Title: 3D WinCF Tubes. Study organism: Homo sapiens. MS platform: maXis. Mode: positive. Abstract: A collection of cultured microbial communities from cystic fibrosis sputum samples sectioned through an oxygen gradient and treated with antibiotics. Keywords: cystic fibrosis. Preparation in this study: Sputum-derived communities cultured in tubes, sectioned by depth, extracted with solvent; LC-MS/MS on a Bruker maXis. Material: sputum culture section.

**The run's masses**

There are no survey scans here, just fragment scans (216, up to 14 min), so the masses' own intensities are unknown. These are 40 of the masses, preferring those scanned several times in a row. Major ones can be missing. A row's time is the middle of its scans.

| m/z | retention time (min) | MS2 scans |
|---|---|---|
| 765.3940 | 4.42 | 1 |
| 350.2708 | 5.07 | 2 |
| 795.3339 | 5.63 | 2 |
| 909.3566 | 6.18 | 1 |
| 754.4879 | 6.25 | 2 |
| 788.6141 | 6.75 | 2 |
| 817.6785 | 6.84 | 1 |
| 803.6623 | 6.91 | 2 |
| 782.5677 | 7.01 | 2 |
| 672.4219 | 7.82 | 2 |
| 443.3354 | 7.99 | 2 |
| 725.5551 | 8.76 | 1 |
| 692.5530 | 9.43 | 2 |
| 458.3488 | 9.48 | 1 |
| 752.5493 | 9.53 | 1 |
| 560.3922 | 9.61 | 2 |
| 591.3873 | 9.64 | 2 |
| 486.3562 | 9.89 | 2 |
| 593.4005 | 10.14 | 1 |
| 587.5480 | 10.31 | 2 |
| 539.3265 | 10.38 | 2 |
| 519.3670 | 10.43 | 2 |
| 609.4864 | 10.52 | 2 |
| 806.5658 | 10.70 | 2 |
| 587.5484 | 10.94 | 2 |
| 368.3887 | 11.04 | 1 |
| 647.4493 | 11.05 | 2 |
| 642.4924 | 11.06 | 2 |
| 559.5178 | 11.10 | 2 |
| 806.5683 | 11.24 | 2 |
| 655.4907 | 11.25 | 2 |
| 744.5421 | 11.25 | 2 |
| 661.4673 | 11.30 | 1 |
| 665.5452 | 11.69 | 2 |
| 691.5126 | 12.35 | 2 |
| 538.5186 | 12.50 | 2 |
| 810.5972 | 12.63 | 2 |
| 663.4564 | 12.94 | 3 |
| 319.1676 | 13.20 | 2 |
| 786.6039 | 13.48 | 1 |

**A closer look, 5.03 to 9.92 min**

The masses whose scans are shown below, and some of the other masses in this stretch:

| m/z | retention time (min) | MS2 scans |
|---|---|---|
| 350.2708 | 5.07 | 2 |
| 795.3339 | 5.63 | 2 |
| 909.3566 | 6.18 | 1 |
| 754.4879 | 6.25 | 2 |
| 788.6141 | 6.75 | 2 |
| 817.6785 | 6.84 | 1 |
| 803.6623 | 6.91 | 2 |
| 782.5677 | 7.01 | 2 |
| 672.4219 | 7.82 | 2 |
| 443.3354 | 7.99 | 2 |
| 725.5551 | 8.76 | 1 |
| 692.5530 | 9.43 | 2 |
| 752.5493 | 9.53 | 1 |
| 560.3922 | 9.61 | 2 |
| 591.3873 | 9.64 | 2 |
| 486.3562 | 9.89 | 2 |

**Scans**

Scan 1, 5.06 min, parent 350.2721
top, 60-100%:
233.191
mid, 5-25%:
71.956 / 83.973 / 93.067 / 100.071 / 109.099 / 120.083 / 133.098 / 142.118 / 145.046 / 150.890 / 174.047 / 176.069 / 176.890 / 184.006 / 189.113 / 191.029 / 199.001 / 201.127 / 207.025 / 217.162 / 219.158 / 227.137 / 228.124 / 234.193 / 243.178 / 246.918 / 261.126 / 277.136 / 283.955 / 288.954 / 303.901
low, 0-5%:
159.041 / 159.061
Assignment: Tentative composition C21H36NO3+. This scan alone may not settle the call. Much of the strong signal is not assigned to this ion.

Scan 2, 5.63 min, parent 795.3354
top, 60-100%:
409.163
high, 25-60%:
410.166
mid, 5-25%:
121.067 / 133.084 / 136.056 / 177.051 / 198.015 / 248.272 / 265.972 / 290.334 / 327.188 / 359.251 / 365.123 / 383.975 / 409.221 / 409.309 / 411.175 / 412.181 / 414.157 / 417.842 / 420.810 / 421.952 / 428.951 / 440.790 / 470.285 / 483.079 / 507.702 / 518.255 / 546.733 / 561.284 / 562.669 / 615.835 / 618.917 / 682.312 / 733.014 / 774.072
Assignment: Tentative composition C44H52NaO12+. Another ion of the same compound would help confirm this. Confidence 0.71.

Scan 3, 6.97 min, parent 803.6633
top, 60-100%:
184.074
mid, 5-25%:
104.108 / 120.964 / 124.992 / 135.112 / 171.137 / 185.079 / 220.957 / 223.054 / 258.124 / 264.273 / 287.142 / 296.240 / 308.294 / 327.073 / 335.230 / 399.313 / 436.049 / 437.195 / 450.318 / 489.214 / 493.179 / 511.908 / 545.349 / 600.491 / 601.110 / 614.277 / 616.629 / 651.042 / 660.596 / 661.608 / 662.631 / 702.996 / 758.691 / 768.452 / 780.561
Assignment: Tentative composition C45H92N2O7P+. Confidence 0.75.

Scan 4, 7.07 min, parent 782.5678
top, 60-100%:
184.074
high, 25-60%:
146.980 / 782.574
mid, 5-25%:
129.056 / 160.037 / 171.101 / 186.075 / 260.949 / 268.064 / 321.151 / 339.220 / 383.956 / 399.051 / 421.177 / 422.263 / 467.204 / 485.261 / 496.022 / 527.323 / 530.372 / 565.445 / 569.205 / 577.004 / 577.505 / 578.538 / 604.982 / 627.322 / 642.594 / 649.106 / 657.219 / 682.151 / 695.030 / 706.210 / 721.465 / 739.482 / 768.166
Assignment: Fragment formulas: 186.075 C8H12NO4+, 171.101 C9H15O3+, 129.056 C6H9O3+. Probably PC 36:4, C44H80NO8P, as [M+H]+. Confidence 0.75.

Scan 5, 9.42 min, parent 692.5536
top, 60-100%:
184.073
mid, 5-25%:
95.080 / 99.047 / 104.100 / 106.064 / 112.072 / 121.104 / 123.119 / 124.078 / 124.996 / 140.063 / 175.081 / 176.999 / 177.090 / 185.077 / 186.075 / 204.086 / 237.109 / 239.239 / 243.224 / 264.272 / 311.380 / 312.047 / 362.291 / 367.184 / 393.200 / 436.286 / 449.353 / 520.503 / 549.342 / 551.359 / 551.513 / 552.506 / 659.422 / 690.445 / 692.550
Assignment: C38H79NO7P+; most likely C38H78NO7P as [M+H]+. No structure assigned. This scan alone may not settle the call. Confidence 0.79.

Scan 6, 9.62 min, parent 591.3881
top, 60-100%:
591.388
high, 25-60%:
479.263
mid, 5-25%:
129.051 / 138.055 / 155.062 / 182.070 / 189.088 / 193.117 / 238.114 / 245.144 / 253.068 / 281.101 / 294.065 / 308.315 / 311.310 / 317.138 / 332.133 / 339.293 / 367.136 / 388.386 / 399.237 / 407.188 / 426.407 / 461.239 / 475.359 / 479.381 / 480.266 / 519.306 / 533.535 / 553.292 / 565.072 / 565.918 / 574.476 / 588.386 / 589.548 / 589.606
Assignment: Tentative composition C34H55O8+. This scan alone may not settle the call.

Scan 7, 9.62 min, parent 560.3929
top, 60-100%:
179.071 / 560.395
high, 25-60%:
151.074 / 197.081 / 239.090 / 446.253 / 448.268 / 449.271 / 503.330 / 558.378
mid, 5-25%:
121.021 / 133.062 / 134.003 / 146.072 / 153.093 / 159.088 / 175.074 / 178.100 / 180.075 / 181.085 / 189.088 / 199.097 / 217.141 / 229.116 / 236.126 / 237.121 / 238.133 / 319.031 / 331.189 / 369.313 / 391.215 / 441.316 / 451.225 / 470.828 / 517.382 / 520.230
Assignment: Neutral losses: HNCO to 517.382. Tentative composition C31H55NNaO6+. This scan alone may not settle the call. Confidence 0.69.

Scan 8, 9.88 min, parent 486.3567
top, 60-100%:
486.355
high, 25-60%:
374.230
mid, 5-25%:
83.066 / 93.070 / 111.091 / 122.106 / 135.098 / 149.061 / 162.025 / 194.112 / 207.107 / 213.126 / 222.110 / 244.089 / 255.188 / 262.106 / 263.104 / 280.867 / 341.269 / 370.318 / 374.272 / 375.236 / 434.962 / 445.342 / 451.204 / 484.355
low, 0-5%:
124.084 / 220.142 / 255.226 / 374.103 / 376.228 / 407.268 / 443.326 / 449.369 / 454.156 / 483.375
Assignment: Tentative composition C28H49NNaO4+. Another ion of the same compound would help confirm this.

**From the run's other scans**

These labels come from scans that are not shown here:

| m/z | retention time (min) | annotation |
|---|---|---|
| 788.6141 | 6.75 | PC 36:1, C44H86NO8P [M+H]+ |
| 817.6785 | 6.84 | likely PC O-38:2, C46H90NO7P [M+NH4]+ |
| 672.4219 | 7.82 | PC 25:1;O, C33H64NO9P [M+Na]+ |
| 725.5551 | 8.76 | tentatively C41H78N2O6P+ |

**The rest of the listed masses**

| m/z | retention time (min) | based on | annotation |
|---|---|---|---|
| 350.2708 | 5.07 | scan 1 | tentatively C21H36NO3+ (the spectrum may be mixed) |
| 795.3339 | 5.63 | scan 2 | tentatively C44H52NaO12+ |
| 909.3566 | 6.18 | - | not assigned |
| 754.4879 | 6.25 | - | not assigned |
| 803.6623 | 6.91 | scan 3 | tentatively C45H92N2O7P+ |
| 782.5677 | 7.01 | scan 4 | likely PC 36:4, C44H80NO8P [M+H]+ |
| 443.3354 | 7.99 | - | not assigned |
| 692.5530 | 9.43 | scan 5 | probably C38H78NO7P [M+H]+ |
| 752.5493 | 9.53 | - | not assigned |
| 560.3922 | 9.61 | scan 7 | tentatively C31H55NNaO6+ |
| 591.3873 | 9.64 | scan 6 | tentatively C34H55O8+ |
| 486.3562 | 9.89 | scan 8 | tentatively C28H49NNaO4+ |